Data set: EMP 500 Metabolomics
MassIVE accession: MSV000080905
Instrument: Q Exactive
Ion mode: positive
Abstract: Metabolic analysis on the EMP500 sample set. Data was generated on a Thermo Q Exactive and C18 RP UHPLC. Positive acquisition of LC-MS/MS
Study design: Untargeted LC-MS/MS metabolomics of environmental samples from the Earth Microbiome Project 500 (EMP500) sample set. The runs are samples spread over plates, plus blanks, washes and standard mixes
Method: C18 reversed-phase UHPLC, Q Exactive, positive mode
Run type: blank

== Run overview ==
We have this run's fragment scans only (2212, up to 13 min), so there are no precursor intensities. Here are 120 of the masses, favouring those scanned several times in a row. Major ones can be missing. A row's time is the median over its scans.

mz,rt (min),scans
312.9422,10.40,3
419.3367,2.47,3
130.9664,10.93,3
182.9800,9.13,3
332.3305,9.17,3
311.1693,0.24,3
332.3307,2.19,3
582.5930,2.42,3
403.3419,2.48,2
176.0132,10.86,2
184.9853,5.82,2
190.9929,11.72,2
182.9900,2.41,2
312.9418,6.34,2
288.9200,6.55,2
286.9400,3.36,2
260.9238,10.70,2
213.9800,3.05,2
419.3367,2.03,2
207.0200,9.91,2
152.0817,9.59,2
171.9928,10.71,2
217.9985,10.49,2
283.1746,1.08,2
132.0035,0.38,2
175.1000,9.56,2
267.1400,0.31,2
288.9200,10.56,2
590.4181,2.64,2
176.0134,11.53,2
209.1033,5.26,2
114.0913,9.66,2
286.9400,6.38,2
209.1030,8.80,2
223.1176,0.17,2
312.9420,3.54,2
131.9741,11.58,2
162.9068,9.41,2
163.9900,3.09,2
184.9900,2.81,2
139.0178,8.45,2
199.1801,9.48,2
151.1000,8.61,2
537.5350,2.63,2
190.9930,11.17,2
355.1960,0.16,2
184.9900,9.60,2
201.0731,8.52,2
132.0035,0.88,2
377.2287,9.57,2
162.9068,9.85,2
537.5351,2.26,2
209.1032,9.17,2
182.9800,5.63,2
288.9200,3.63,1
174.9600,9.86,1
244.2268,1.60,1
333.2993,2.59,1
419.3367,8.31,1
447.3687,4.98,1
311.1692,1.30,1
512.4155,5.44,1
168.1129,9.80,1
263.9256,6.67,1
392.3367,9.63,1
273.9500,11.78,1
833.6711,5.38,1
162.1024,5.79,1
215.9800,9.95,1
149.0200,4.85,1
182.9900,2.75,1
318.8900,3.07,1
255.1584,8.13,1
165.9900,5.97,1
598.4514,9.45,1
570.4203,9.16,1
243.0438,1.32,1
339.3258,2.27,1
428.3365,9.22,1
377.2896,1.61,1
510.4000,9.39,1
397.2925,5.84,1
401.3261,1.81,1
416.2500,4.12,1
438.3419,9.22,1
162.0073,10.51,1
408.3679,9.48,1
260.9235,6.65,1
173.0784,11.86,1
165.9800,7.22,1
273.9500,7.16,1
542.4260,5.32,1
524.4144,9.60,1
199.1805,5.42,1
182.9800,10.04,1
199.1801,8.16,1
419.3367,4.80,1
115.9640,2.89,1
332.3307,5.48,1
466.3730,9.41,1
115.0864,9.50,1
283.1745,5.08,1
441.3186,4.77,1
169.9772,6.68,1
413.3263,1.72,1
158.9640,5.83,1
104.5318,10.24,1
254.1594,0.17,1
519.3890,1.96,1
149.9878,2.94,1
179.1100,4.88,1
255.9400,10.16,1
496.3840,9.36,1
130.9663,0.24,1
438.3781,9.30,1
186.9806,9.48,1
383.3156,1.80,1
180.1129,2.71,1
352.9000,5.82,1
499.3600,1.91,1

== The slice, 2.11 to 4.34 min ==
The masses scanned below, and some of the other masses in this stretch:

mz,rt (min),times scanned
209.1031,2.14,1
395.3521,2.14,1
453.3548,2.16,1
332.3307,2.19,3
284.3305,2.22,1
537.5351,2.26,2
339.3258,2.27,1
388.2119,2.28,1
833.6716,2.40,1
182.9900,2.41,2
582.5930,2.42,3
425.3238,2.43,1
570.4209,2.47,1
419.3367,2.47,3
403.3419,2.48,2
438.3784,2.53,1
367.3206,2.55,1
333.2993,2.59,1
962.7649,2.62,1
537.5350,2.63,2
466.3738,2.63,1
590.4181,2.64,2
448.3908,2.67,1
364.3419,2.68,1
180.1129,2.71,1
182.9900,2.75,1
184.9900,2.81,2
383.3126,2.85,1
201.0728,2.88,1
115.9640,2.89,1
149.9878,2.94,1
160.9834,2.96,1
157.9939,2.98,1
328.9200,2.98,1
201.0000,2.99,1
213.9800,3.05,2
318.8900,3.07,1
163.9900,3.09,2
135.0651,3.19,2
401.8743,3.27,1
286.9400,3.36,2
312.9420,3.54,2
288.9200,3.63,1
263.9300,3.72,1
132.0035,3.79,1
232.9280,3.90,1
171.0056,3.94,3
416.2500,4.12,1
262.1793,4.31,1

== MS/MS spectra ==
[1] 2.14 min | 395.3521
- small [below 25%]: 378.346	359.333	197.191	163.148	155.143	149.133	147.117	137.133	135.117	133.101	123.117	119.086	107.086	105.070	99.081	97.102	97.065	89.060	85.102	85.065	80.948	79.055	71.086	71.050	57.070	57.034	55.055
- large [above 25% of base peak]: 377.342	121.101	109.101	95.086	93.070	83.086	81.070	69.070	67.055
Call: Fragment formulas: 95.086 C7H11+, 81.070 C6H9+. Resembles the [M+H]+ spectrum of FA 22:1 (m/z 339.3258); the precursor differs by +C3H4O. (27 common, 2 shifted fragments) Ion C25H47O3+, neutral C25H46O3. The formula is firmer than the structure.

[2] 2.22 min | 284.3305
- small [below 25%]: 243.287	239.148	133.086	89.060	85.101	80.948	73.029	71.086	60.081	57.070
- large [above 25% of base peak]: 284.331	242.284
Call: Assigned product ions: 242.284 C16H36N+, 71.086 C5H11+, 57.070 C4H9+. Ion formula C19H42N+; adduct and structure open. Confidence 1.00. Likely class: Organonitrogen compounds.

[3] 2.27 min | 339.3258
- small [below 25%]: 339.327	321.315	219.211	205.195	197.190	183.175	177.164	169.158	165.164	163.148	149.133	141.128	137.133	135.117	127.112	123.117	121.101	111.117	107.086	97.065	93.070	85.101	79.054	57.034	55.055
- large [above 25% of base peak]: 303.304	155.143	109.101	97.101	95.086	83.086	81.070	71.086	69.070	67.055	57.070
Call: Assigned product ions: 95.086 C7H11+, 81.070 C6H9+. C22H43O2+; most likely C22H44O3 as [M+H-H2O]+. No structure assigned. Confidence 0.81. Likely class: Fatty Acyls.

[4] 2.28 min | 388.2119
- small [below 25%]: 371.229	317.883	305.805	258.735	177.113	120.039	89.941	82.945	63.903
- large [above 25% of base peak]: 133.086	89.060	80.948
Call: Ion formula probably C22H30NO5+. The call may need more than this one scan. Confidence 0.67.

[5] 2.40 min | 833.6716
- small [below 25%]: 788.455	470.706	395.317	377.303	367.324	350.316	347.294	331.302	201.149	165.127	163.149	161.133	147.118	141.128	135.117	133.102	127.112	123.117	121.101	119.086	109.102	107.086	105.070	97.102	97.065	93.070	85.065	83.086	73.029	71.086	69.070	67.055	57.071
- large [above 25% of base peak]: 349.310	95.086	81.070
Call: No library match. No formula scored well. Fragments with one fitting formula: 109.102 C8H13+, 95.086 C7H11+, 81.070 C6H9+, 67.055 C5H7+, 57.071 C4H9+.

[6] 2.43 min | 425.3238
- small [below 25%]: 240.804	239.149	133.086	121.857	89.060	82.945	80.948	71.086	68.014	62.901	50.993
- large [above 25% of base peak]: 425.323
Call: Ion formula C23H46NaO5+; adduct and structure open. Another ion of the same compound would help confirm this.

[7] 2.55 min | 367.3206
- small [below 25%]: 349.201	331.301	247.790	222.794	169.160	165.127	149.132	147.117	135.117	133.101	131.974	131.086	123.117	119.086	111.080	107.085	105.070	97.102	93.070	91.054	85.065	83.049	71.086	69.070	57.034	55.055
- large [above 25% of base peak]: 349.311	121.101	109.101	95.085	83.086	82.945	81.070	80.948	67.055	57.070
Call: Assigned product ions: 95.085 C7H11+, 81.070 C6H9+, 57.070 C4H9+. A weak lead: FA 23:2;O, C23H42O3, [M+H]+. Confidence 0.53.

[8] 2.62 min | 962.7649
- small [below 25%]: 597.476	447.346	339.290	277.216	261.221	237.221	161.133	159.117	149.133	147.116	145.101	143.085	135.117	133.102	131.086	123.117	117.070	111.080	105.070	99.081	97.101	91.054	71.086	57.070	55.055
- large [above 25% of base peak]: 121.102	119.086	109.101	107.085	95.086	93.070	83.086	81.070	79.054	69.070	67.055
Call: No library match. No formula scored well. Fragments with one fitting formula: 109.101 C8H13+, 95.086 C7H11+, 93.070 C7H9+, 81.070 C6H9+, 67.055 C5H7+.

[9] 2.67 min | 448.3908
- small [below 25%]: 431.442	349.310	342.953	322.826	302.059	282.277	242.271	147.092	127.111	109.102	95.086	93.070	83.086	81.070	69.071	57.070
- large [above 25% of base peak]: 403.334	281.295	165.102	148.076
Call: Fragments: 403.334 C25H43N2O2+, 281.295 C18H37N2+, 165.102 C9H13N2O+, 148.076 C9H10NO+. C27H50N3O2+; most likely C27H46N2O2 as [M+NH4]+. No structure assigned. Confidence 0.75.
Chance of each structure for C27H46N2O2 [M+NH4]+: CCCCCCCCCCCCCCCCCC(=O)NCCNC(=O)c1ccccc1 (in silico) (12%) | none of these (88%)

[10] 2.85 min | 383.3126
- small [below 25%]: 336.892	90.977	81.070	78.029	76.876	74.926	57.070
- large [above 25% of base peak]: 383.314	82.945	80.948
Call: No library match. No formula scored well. Fragments with one fitting formula: 81.070 C6H9+, 57.070 C4H9+.

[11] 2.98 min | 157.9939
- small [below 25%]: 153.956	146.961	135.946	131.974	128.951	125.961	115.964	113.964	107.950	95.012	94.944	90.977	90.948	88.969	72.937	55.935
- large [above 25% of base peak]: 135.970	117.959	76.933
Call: Reads as inorganic or metal-containing ion. Confidence 0.80.

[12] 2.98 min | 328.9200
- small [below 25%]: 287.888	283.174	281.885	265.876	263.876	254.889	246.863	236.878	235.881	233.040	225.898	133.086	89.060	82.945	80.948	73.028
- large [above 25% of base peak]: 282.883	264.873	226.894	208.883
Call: Reads as inorganic or metal-containing ion. Confidence 0.80.

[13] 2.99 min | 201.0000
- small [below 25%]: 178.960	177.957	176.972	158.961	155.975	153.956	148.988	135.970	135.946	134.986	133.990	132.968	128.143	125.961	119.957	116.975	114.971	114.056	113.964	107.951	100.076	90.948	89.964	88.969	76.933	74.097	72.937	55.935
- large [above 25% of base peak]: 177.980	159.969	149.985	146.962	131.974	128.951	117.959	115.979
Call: Reads as inorganic or metal-containing ion. Confidence 0.80.

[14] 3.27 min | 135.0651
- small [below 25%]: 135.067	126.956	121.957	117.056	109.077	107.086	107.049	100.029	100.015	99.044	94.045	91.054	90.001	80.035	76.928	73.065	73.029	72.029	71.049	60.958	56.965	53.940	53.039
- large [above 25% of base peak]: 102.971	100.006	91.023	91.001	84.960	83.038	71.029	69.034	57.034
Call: Peaks explained: 73.065 C4H9O+, 73.029 C3H5O2+, 69.034 C4H5O+, 57.034 C3H5O+. Ion formula C5H11O4+; adduct and structure open. Much of the strong signal is not assigned to this ion.

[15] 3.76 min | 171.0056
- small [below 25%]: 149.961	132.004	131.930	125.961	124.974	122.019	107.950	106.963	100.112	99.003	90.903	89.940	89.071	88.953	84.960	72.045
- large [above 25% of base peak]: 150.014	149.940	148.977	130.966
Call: Reads as inorganic or metal-containing ion. Confidence 0.80.

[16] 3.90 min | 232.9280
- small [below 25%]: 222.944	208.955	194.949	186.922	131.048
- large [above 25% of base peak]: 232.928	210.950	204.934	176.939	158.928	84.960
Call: Reads as inorganic or metal-containing ion. Confidence 0.80.

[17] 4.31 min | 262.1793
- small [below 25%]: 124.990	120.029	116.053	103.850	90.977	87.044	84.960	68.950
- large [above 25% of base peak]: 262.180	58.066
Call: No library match. No formula scored well. Fragments with one fitting formula: 87.044 C4H7O2+, 58.066 C3H8N+.

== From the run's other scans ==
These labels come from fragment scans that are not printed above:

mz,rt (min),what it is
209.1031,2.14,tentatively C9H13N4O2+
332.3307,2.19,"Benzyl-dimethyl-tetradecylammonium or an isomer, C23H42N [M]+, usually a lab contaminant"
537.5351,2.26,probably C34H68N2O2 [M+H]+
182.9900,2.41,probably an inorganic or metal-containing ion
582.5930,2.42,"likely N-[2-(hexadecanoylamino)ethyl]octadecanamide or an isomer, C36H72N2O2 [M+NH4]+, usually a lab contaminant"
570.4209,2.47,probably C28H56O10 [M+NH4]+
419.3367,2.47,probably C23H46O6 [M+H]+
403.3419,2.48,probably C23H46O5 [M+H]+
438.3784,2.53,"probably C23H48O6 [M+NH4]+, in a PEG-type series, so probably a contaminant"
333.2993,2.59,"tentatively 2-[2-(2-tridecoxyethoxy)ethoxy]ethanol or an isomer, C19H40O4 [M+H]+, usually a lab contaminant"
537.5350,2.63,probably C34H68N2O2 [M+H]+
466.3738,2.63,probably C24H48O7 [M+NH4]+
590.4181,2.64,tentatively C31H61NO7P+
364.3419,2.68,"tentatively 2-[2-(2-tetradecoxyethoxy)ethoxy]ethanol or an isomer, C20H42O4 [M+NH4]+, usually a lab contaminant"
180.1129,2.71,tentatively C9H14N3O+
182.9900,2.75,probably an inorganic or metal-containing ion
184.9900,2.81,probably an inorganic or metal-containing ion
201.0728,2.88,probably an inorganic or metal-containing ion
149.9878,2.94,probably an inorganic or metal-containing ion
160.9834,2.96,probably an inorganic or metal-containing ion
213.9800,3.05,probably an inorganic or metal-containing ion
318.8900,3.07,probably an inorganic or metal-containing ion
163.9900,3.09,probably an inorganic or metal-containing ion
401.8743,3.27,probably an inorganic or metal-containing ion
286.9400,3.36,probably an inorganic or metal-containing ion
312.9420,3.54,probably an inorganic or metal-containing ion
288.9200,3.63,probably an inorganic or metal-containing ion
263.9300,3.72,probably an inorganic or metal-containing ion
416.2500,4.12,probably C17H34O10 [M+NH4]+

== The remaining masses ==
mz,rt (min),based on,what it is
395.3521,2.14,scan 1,probably C25H46O3 [M+H]+
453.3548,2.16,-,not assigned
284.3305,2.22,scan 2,C19H42N+
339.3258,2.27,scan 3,probably C22H44O3 [M+H-H2O]+
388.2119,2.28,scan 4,tentatively C22H30NO5+
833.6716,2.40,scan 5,not assigned
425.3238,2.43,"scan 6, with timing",probably [M+Na]+ of the molecule that gives 403.3419 (C23H46O5)
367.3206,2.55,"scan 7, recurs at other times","tentatively FA 23:2;O, C23H42O3 [M+H]+ (perhaps background, or a peak's tail)"
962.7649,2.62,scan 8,not assigned
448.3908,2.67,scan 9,probably C27H46N2O2 [M+NH4]+
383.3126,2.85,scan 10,not assigned
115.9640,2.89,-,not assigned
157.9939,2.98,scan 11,probably an inorganic or metal-containing ion
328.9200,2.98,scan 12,probably an inorganic or metal-containing ion
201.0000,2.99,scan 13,probably an inorganic or metal-containing ion
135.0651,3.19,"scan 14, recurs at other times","probably C5H11O4+ (the spectrum may be mixed) (perhaps background, or a peak's tail)"
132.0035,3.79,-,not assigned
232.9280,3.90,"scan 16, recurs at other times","probably an inorganic or metal-containing ion (perhaps background, or a peak's tail)"
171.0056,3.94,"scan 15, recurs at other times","probably an inorganic or metal-containing ion (perhaps background, or a peak's tail)"
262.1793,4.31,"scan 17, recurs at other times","not assigned (perhaps background, or a peak's tail)"

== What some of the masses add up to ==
- At 2.48 min, 2 masses probably come from one molecule, C23H46O5: 403.3419 [M+H]+ and 425.3238 [M+Na]+.